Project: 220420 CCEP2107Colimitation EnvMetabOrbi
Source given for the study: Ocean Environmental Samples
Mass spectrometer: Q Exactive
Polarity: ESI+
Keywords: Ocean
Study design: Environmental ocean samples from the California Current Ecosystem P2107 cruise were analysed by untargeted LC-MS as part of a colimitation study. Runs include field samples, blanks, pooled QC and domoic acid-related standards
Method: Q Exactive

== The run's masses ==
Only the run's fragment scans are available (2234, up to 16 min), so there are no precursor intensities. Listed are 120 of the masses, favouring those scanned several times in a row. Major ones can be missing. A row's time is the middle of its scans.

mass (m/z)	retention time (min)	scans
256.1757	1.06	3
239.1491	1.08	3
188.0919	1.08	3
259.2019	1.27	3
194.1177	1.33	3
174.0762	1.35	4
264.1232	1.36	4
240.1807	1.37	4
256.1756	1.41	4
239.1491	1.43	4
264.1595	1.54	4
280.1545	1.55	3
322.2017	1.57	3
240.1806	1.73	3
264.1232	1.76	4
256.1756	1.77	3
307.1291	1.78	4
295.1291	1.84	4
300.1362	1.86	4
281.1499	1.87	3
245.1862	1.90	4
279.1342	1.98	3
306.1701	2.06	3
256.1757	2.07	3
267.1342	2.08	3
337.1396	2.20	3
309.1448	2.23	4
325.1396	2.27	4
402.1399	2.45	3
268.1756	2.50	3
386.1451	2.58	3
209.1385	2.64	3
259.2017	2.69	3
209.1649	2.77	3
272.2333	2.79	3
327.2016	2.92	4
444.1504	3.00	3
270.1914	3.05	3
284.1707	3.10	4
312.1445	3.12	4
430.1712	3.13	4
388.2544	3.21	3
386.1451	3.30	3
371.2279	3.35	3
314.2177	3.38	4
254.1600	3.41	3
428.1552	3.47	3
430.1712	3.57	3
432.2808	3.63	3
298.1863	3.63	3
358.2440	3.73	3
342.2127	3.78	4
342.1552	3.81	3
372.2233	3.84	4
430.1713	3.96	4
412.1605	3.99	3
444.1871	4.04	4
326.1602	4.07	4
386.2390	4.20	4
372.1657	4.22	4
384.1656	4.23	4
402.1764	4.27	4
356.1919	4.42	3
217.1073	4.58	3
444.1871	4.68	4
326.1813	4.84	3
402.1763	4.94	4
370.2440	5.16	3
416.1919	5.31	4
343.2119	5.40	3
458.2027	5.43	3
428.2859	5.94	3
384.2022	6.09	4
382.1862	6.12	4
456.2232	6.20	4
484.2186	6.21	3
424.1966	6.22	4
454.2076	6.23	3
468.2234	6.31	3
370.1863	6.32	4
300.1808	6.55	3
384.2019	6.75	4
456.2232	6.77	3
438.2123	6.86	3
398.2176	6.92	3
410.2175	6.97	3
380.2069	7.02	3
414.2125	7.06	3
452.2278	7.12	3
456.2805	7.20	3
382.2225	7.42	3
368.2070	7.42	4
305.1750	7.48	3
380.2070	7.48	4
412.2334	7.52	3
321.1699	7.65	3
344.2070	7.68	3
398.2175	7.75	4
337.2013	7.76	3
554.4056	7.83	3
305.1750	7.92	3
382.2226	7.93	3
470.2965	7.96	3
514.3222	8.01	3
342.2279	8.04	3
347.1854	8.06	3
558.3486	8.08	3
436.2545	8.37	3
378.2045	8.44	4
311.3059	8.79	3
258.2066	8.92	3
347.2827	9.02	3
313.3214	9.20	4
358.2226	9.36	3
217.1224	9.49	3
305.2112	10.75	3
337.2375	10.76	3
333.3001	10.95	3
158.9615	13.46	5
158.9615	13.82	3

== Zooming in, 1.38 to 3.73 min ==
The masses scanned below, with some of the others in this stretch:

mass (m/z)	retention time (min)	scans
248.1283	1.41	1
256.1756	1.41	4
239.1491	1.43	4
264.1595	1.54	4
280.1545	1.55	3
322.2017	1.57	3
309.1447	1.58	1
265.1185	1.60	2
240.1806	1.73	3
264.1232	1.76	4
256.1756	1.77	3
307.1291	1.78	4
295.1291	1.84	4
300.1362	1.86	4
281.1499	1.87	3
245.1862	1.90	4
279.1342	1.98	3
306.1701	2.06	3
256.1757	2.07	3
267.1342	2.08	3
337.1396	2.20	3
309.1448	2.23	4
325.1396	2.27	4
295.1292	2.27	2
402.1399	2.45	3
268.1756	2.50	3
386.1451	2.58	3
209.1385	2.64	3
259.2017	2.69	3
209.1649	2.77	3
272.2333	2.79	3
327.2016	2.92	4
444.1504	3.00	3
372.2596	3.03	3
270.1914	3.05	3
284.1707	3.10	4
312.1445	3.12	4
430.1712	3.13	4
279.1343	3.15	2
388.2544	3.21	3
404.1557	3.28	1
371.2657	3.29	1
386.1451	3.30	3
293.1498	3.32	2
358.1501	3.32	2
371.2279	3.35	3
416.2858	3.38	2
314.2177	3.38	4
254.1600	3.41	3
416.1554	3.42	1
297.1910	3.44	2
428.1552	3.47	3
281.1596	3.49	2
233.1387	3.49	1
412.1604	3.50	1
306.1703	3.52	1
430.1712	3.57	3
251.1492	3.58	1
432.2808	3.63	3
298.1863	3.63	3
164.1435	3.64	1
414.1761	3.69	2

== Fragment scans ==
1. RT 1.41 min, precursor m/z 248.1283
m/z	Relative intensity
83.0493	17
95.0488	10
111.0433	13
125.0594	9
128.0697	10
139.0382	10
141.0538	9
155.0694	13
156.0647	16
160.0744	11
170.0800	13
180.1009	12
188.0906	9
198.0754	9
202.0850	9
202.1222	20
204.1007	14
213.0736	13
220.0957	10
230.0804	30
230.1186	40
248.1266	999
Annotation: Precursor loses H2O to 230.1186, CH2O2 to 202.1222. Low-mass fragments fit 125.0594 C7H9O2+, 83.0493 C5H7O+.

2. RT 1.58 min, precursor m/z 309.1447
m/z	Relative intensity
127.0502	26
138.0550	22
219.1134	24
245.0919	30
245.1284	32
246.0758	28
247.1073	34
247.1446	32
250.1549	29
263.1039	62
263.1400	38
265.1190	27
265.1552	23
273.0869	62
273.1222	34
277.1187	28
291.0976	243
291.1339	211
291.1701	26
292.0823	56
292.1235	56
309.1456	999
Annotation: The ion is C15H21N2O5+. (p = 0.99).
Assigned peaks: 309.1456 = C15H21N2O5+ (precursor); 291.1339 = C15H19N2O4+ (loss of H2O); 277.1187 = C14H17N2O4+ (loss of CH4O); 265.1552 = C14H21N2O3+ (loss of CO2); 265.1190 = C13H17N2O4+ (loss of C2H4O); 263.1400 = C14H19N2O3+ (loss of CH2O2); 263.1039 = C13H15N2O4+ (loss of C2H6O); 247.1446 = C14H19N2O2+ (loss of CH2O3); 247.1073 = C13H15N2O3+ (loss of C2H6O2); 246.0758 = C13H12NO4+; 245.1284 = C14H17N2O2+ (loss of CH2O2 + H2O); 245.0919 = C13H13N2O3+; 219.1134 = C12H15N2O2+ (loss of C3H6O3); 138.0550 = C7H8NO2+ (loss of C8H13NO3); 127.0502 = C5H7N2O2+ (loss of C10H14O3)

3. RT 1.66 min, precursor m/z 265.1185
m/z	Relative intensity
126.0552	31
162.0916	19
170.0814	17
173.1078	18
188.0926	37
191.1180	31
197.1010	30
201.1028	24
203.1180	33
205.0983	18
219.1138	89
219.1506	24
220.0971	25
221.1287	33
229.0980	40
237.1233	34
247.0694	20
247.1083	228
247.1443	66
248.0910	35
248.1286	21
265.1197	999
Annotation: Ion formula probably C13H17N2O4+. (p = 0.75).
Assigned peaks: 265.1197 = C13H17N2O4+ (precursor); 247.1083 = C13H15N2O3+ (loss of H2O); 237.1233 = C12H17N2O3+ (loss of CO); 229.0980 = C13H13N2O2+ (loss of 2 H2O); 221.1287 = C12H17N2O2+ (loss of CO2); 220.0971 = C12H14NO3+ (loss of CH3NO); 219.1138 = C12H15N2O2+ (loss of CH2O2); 205.0983 = C11H13N2O2+ (loss of C2H4O2); 203.1180 = C12H15N2O+ (loss of CH2O3); 201.1028 = C12H13N2O+ (loss of CH2O2 + H2O); 191.1180 = C11H15N2O+ (loss of C2H2O3); 188.0926 = C8H14NO4+ (loss of C5H3N); 173.1078 = C11H13N2+ (loss of C2H4O4); 170.0814 = C8H12NO3+ (loss of C5H5NO); 162.0916 = C10H12NO+ (loss of C3H5NO3); 126.0552 = C6H8NO2+ (loss of C7H9NO2)

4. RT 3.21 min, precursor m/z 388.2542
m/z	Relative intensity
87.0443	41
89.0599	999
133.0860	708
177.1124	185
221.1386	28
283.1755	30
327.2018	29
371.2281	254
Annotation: [M+NH4]+ of C16H34O9: Octaethylene glycol, OCCOCCOCCOCCOCCOCCOCCOCCO. (p = 0.91). Class: Organooxygen compounds.
Assigned peaks: 371.2281 = C16H35O9+ (loss of NH3); 177.1124 = C8H17O4+ from *CCOCCOCCOCCO; 133.0860 = C6H13O3+ from *CCOCCOCCO; 89.0599 = C4H9O2+ from *CCOCCO; 87.0443 = C4H7O2+
Structure candidates for C16H34O9 [M+NH4]+, most likely first: Octaethylene glycol, OCCOCCOCCOCCOCCOCCOCCOCCO 0.91; none of these 0.09

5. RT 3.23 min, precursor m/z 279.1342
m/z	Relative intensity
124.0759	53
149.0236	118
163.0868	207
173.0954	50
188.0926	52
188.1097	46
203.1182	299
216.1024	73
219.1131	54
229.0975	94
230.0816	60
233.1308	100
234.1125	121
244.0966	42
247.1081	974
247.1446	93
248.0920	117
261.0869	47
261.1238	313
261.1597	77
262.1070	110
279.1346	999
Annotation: The ion is C14H19N2O4+. (p = 0.95).
Assigned peaks: 279.1346 = C14H19N2O4+ (precursor); 262.1070 = C14H16NO4+ (loss of NH3); 261.1238 = C14H17N2O3+ (loss of H2O); 248.0920 = C13H14NO4+ (loss of CH5N); 247.1081 = C13H15N2O3+ (loss of CH4O); 244.0966 = C14H14NO3+ (loss of H2O + NH3); 234.1125 = C13H16NO3+ (loss of CH3NO); 230.0816 = C13H12NO3+; 229.0975 = C13H13N2O2+; 219.1131 = C12H15N2O2+ (loss of C2H4O2); 216.1024 = C13H14NO2+ (loss of CH5NO2); 203.1182 = C12H15N2O+ (loss of C2H4O3); 188.0926 = C8H14NO4+ (loss of C6H5N); 173.0954 = C12H13O+ (loss of C2H6N2O3); 163.0868 = C9H11N2O+ (loss of C5H8O3); 149.0236 = C8H5O3+ (loss of C6H14N2O); 124.0759 = C7H10NO+ (loss of C7H9NO3)

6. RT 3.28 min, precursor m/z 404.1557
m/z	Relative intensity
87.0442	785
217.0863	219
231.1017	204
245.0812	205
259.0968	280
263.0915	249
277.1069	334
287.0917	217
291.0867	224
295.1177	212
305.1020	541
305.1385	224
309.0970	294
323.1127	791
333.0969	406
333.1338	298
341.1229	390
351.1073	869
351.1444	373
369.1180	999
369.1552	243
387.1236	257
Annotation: Ion C17H26NO10+, likely [M+NH4]+ of C17H22O10; structure open. (p = 0.98).
Assigned peaks: 369.1180 = C17H21O9+ (loss of H2O + NH3); 351.1073 = C17H19O8+ (loss of 2 H2O + NH3); 341.1229 = C16H21O8+ (loss of CH5NO2); 333.0969 = C17H17O7+; 323.1127 = C16H19O7+; 309.0970 = C15H17O7+; 305.1020 = C16H17O6+; 295.1177 = C15H19O6+ (loss of C2H7NO4); 291.0867 = C15H15O6+; 287.0917 = C16H15O5+; 277.1069 = C15H17O5+; 263.0915 = C14H15O5+; 259.0968 = C15H15O4+; 245.0812 = C14H13O4+; 231.1017 = C14H15O3+; 217.0863 = C13H13O3+; 87.0442 = C4H7O2+

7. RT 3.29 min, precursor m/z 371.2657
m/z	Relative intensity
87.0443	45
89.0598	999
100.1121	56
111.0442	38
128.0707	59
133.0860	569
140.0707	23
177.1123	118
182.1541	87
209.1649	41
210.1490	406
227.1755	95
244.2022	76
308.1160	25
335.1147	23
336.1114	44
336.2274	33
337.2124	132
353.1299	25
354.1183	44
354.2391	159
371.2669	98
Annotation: Ion C18H35N4O4+, likely [M+H]+ of C18H34N4O4; structure open. (p = 0.82).
Assigned peaks: 371.2669 = C18H35N4O4+ (precursor); 354.2391 = C18H32N3O4+ (loss of NH3); 244.2022 = C12H26N3O2+ (loss of C6H9NO2); 227.1755 = C12H23N2O2+ (loss of C6H12N2O2); 210.1490 = C12H20NO2+ (loss of C6H15N3O2); 209.1649 = C12H21N2O+ (loss of C6H14N2O3); 182.1541 = C11H20NO+ (loss of C7H15N3O3); 128.0707 = C6H10NO2+; 100.1121 = C6H14N+; 87.0443 = C4H7O2+
Structure candidates for C18H34N4O4 [M+H]+, most likely first: N'-[6-[(6-amino-6-oxohexanoyl)amino]hexyl]hexanediamide, NC(=O)CCCCC(=O)NCCCCCCNC(=O)CCCCC(N)=O 0.49; none of these 0.51

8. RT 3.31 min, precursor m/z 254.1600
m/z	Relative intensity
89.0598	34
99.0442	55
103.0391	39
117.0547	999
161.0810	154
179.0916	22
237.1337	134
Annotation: The ion is C10H24NO6+. (p = 1.00). Class: Carboxylic acids and derivatives.
Assigned peaks: 237.1337 = C10H21O6+ (loss of NH3); 161.0810 = C7H13O4+; 117.0547 = C5H9O3+; 99.0442 = C5H7O2+

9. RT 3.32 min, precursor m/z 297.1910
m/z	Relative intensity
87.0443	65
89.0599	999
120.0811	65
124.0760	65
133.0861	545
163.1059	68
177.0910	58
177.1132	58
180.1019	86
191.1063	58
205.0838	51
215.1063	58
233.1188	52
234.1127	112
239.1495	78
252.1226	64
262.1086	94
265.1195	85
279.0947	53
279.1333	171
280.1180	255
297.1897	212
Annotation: Ion C13H29O7+, likely [M+H]+ of C13H28O7; structure open. (p = 0.95).
Assigned peaks: 297.1897 = C13H29O7+ (precursor); 239.1495 = C10H23O6+ (loss of C3H6O); 177.1132 = C8H17O4+ (loss of C5H12O3); 133.0861 = C6H13O3+ (loss of C7H16O4); 89.0599 = C4H9O2+; 87.0443 = C4H7O2+
Structure candidates for C13H28O7 [M+H]+, most likely first: hexaethylene glycol monomethyl ether, COCCOCCOCCOCCOCCOCCO 0.14; none of these 0.86

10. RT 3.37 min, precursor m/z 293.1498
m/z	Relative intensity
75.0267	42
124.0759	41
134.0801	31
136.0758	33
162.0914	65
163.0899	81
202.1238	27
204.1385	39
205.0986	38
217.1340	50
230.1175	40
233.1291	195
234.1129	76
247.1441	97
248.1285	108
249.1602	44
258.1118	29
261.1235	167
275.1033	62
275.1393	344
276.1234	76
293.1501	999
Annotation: The ion is C15H21N2O4+. (p = 1.00).
Assigned peaks: 293.1501 = C15H21N2O4+ (precursor); 276.1234 = C15H18NO4+ (loss of NH3); 275.1393 = C15H19N2O3+ (loss of H2O); 261.1235 = C14H17N2O3+ (loss of CH4O); 258.1118 = C15H16NO3+ (loss of H2O + NH3); 249.1602 = C14H21N2O2+ (loss of CO2); 248.1285 = C14H18NO3+ (loss of CH3NO); 247.1441 = C14H19N2O2+ (loss of CH2O2); 234.1129 = C13H16NO3+ (loss of C2H5NO); 233.1291 = C13H17N2O2+ (loss of C2H4O2); 230.1175 = C14H16NO2+ (loss of CH5NO2); 217.1340 = C13H17N2O+ (loss of C2H4O3); 204.1385 = C13H18NO+ (loss of C2H3NO3); 202.1238 = C13H16NO+ (loss of C2H5NO3); 162.0914 = C10H12NO+ (loss of C5H9NO3); 136.0758 = C8H10NO+ (loss of C7H11NO3); 124.0759 = C7H10NO+ (loss of C8H11NO3)

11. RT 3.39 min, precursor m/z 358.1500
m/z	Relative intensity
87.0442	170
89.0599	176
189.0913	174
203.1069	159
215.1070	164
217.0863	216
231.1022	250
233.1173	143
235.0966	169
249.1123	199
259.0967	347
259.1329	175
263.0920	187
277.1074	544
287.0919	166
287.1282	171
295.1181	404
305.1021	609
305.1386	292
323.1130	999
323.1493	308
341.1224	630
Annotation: Ion C16H24NO8+, likely [M+NH4]+ of C16H20O8; structure open. (p = 0.97).
Assigned peaks: 323.1130 = C16H19O7+ (loss of H2O + NH3); 305.1021 = C16H17O6+ (loss of 2 H2O + NH3); 295.1181 = C15H19O6+ (loss of CH5NO2); 287.0919 = C16H15O5+; 277.1074 = C15H17O5+; 263.0920 = C14H15O5+; 259.0967 = C15H15O4+; 249.1123 = C14H17O4+ (loss of C2H7NO4); 235.0966 = C13H15O4+ (loss of C3H9NO4); 233.1173 = C14H17O3+ (loss of C2H7NO5); 231.1022 = C14H15O3+; 217.0863 = C13H13O3+; 215.1070 = C14H15O2+; 203.1069 = C13H15O2+ (loss of C3H9NO6); 189.0913 = C12H13O2+ (loss of C4H11NO6); 89.0599 = C4H9O2+; 87.0442 = C4H7O2+

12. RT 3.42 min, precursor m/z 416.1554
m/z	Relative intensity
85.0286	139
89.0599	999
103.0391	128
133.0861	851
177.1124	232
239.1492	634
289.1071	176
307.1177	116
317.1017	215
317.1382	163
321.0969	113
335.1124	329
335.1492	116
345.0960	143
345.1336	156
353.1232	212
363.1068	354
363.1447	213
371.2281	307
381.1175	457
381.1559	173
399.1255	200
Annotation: Ion C18H26NO10+, likely [M+NH4]+ of C18H22O10; structure open. (p = 0.98).
Assigned peaks: 381.1175 = C18H21O9+ (loss of H2O + NH3); 363.1068 = C18H19O8+ (loss of 2 H2O + NH3); 353.1232 = C17H21O8+ (loss of CH5NO2); 335.1124 = C17H19O7+; 321.0969 = C16H17O7+; 317.1017 = C17H17O6+; 307.1177 = C16H19O6+ (loss of C2H7NO4); 289.1071 = C16H17O5+; 177.1124 = C8H17O4+; 133.0861 = C6H13O3+; 103.0391 = C4H7O3+; 89.0599 = C4H9O2+; 85.0286 = C4H5O2+

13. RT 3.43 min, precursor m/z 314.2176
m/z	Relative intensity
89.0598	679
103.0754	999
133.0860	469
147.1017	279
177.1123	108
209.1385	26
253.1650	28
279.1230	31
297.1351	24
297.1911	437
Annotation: Elutes with scan 9, and the two masses fit one molecule, C13H28O7, as [M+H]+ there and [M+NH4]+ here. So this ion is probably C13H32NO7+.
Assigned peaks: 297.1911 = C13H29O7+ (loss of NH3); 147.1017 = C7H15O3+; 133.0860 = C6H13O3+; 103.0754 = C5H11O2+; 89.0598 = C4H9O2+
Structure candidates for C13H28O7 [M+NH4]+, most likely first: hexaethylene glycol monomethyl ether, COCCOCCOCCOCCOCCOCCO 0.46; none of these 0.54

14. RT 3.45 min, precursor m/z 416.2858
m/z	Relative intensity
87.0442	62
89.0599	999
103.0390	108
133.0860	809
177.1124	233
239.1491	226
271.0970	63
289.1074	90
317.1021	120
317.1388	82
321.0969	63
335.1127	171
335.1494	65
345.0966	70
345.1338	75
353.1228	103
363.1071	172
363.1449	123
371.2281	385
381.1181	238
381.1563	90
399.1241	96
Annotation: Ion C18H42NO9+, likely [M+NH4]+ of C18H38O9; structure open. (p = 0.95). Class: Organooxygen compounds.
Assigned peaks: 371.2281 = C16H35O9+ (loss of C2H7N); 239.1491 = C10H23O6+ (loss of C8H19NO3); 177.1124 = C8H17O4+; 133.0860 = C6H13O3+; 103.0390 = C4H7O3+; 89.0599 = C4H9O2+; 87.0442 = C4H7O2+

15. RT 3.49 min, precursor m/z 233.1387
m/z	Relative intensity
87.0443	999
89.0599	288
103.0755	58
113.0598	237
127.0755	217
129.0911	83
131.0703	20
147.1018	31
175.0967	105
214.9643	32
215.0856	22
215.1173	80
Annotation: The ion is C11H21O5+. (p = 0.99).
Assigned peaks: 175.0967 = C8H15O4+ (loss of C3H6O); 129.0911 = C7H13O2+ (loss of C4H8O3); 127.0755 = C7H11O2+ (loss of C4H10O3); 113.0598 = C6H9O2+ (loss of C5H12O3); 103.0755 = C5H11O2+ (loss of C6H10O3); 89.0599 = C4H9O2+ (loss of C7H12O3); 87.0443 = C4H7O2+ (loss of C7H14O3)

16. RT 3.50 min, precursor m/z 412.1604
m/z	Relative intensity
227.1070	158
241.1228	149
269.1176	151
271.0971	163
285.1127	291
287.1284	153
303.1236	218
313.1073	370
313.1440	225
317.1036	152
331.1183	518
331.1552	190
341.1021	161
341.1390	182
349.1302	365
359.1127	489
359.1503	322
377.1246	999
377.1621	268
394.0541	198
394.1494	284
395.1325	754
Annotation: The ion is C19H26NO9+. (p = 0.99).
Assigned peaks: 394.1494 = C19H24NO8+ (loss of H2O); 377.1246 = C19H21O8+ (loss of H2O + NH3); 359.1127 = C19H19O7+ (loss of 2 H2O + NH3); 341.1021 = C19H17O6+; 331.1183 = C18H19O6+; 313.1073 = C18H17O5+; 303.1236 = C17H19O5+ (loss of C2H7NO4); 287.1284 = C17H19O4+ (loss of C2H7NO5); 285.1127 = C17H17O4+; 271.0971 = C16H15O4+; 269.1176 = C17H17O3+; 241.1228 = C16H17O2+ (loss of C3H9NO7); 227.1070 = C15H15O2+ (loss of C4H11NO7)

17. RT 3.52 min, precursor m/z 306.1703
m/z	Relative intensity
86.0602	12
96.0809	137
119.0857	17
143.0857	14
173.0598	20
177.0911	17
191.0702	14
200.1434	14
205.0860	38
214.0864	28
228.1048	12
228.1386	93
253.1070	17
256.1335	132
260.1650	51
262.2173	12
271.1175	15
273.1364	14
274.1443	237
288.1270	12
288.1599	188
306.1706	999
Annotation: Ion C17H24NO4+, likely [M+H]+ of C17H23NO4; structure open. (p = 0.89).
Assigned peaks: 306.1706 = C17H24NO4+ (precursor); 288.1599 = C17H22NO3+ (loss of H2O); 274.1443 = C16H20NO3+ (loss of CH4O); 260.1650 = C16H22NO2+ (loss of CH2O2); 256.1335 = C16H18NO2+; 228.1386 = C15H18NO+ (loss of C2H6O3); 205.0860 = C12H13O3+ (loss of C5H11NO); 200.1434 = C14H18N+ (loss of C3H6O4); 191.0702 = C11H11O3+ (loss of C6H13NO); 177.0911 = C11H13O2+ (loss of C6H11NO2); 173.0598 = C11H9O2+ (loss of C6H15NO2); 143.0857 = C11H11+ (loss of C6H13NO4); 119.0857 = C9H11+ (loss of C8H13NO4); 96.0809 = C6H10N+; 86.0602 = C4H8NO+

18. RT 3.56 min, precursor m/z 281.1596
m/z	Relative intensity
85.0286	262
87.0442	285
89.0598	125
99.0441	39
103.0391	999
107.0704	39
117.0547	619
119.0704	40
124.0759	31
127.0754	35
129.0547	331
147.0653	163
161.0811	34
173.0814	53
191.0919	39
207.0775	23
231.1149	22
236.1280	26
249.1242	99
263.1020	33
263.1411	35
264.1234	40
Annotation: Ion C12H25O7+, likely [M+H]+ of C12H24O7; structure open. (p = 0.97).
Assigned peaks: 147.0653 = C6H11O4+ (loss of C6H14O3); 129.0547 = C6H9O3+; 119.0704 = C5H11O3+ (loss of C7H14O4); 117.0547 = C5H9O3+ (loss of C7H16O4); 103.0391 = C4H7O3+ (loss of C8H18O4); 89.0598 = C4H9O2+ (loss of C8H16O5); 87.0442 = C4H7O2+ (loss of C8H18O5); 85.0286 = C4H5O2+

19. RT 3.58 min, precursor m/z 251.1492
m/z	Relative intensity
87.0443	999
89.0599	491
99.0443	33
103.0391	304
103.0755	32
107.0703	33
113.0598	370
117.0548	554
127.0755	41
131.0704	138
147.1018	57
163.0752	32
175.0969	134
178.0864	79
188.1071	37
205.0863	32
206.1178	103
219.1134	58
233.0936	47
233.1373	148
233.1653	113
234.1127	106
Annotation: Ion C11H23O6+, likely [M+H]+ of C11H22O6; structure open. (p = 0.97).
Assigned peaks: 175.0969 = C8H15O4+ (loss of C3H8O2); 147.1018 = C7H15O3+ (loss of C4H8O3); 131.0704 = C6H11O3+ (loss of C5H12O3); 127.0755 = C7H11O2+; 117.0548 = C5H9O3+ (loss of C6H14O3); 113.0598 = C6H9O2+; 103.0391 = C4H7O3+ (loss of C7H16O3); 89.0599 = C4H9O2+ (loss of C7H14O4); 87.0443 = C4H7O2+ (loss of C7H16O4)

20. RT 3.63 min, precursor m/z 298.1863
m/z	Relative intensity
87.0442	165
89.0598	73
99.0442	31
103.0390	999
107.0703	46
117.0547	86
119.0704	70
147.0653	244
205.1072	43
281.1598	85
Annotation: Ion C12H28NO7+, likely [M+NH4]+ of C12H24O7; structure open. (p = 0.99).
Assigned peaks: 281.1598 = C12H25O7+ (loss of NH3); 205.1072 = C9H17O5+; 147.0653 = C6H11O4+; 119.0704 = C5H11O3+ (loss of C7H17NO4); 117.0547 = C5H9O3+; 107.0703 = C4H11O3+ (loss of C8H17NO4); 103.0390 = C4H7O3+; 89.0598 = C4H9O2+; 87.0442 = C4H7O2+

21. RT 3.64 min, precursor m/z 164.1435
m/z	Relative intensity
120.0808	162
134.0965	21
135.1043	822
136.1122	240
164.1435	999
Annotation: Ion C11H18N+, likely [M+H]+ of C11H17N; structure open. (p = 0.97). Class: Benzene and substituted derivatives.
Assigned peaks: 164.1435 = C11H18N+ (precursor); 136.1122 = C9H14N+ (loss of C2H4); 135.1043 = C9H13N+•; 120.0808 = C8H10N+ (loss of C3H8)
Structure candidates for C11H17N [M+H]+, most likely first: N,N-diethyl-3-methylaniline, CCN(CC)c1cccc(C)c1 0.48; N,N-diethyl-4-methylaniline, CCN(CC)c1ccc(C)cc1 0.04; none of these 0.48

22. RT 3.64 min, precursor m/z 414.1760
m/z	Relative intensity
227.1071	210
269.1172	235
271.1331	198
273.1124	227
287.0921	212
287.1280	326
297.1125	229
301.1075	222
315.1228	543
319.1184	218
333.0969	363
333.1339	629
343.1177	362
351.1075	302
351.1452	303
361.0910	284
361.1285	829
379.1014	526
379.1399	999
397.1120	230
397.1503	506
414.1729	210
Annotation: Ion C19H28NO9+, likely [M+NH4]+ of C19H24O9; structure open. (p = 0.99).
Assigned peaks: 414.1729 = C19H28NO9+ (precursor); 397.1503 = C19H25O9+ (loss of NH3); 379.1399 = C19H23O8+ (loss of H2O + NH3); 361.1285 = C19H21O7+ (loss of 2 H2O + NH3); 351.1452 = C18H23O7+ (loss of CH5NO2); 351.1075 = C17H19O8+; 343.1177 = C19H19O6+; 333.1339 = C18H21O6+; 333.0969 = C17H17O7+; 319.1184 = C17H19O6+; 315.1228 = C18H19O5+; 301.1075 = C17H17O5+; 297.1125 = C18H17O4+; 287.1280 = C17H19O4+; 287.0921 = C16H15O5+; 273.1124 = C16H17O4+; 271.1331 = C17H19O3+; 269.1172 = C17H17O3+; 227.1071 = C15H15O2+

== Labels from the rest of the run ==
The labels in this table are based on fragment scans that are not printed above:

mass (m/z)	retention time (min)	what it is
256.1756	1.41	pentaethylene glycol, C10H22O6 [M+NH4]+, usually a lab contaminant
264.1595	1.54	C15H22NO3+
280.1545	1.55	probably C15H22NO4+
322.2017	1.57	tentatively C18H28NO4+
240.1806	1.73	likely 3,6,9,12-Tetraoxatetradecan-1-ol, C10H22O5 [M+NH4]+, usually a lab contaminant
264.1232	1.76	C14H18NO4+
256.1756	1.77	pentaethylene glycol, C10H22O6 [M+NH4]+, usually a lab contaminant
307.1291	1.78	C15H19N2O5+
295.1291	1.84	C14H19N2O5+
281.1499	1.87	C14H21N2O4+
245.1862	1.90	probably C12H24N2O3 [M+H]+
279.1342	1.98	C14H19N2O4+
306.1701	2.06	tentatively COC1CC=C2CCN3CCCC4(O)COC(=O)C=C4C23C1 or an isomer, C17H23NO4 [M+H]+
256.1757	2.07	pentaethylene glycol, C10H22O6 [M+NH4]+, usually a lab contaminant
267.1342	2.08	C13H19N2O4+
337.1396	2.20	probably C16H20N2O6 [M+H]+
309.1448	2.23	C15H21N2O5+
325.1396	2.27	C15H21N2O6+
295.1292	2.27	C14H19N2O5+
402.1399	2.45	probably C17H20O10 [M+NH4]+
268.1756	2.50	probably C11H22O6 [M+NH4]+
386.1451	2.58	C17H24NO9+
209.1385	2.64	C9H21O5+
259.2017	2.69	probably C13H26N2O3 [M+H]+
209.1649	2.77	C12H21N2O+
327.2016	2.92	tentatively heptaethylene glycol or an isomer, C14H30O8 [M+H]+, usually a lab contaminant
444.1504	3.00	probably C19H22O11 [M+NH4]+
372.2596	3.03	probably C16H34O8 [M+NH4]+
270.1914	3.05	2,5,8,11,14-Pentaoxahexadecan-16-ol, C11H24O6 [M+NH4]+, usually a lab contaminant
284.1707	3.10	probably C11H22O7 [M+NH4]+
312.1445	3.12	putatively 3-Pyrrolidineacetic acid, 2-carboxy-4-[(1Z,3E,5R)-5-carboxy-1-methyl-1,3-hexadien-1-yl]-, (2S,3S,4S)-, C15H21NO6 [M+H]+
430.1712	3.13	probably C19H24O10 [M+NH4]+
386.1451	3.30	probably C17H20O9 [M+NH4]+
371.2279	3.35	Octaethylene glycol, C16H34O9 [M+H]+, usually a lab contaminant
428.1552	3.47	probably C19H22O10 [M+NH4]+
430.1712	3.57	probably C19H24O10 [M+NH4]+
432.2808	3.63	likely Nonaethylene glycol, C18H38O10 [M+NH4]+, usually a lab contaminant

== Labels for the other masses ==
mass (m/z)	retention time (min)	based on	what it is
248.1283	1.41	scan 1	unlabelled
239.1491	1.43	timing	probably [M+H]+ of the molecule that gives 256.1756 (pentaethylene glycol), usually a lab contaminant
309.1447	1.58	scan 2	C15H21N2O5+
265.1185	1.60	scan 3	tentatively C13H17N2O4+
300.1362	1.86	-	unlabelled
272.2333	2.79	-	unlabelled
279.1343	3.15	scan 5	C14H19N2O4+
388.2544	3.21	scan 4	Octaethylene glycol, C16H34O9 [M+NH4]+, usually a lab contaminant
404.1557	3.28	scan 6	probably C17H22O10 [M+NH4]+
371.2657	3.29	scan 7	probably C18H34N4O4 [M+H]+
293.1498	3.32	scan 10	C15H21N2O4+
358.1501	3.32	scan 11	probably C16H20O8 [M+NH4]+
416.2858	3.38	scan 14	probably C18H38O9 [M+NH4]+
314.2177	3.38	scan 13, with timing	probably [M+NH4]+ of the molecule that gives 297.1910 (C13H28O7)
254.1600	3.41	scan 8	C10H24NO6+, in a PEG-type series, so probably a contaminant
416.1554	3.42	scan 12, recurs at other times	probably C18H22O10 [M+NH4]+ (perhaps background, or a peak's tail)
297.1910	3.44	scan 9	probably C13H28O7 [M+H]+
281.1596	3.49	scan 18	probably C12H24O7 [M+H]+
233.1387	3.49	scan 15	C11H21O5+
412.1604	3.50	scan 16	C19H26NO9+
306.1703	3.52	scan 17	probably C17H23NO4 [M+H]+
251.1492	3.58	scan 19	probably C11H22O6 [M+H]+
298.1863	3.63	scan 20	probably C12H24O7 [M+NH4]+, in a PEG-type series, so probably a contaminant
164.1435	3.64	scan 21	probably C11H17N [M+H]+
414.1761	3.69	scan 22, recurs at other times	probably C19H24O9 [M+NH4]+ (perhaps background, or a peak's tail)

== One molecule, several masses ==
- At 1.41 min, 2 masses probably come from one molecule, pentaethylene glycol (C10H22O6), usually a lab contaminant: 256.1756 [M+NH4]+ and 239.1491 [M+H]+.
- At 3.44 min, 2 masses probably come from one molecule, C13H28O7: 297.1910 [M+H]+ and 314.2177 [M+NH4]+.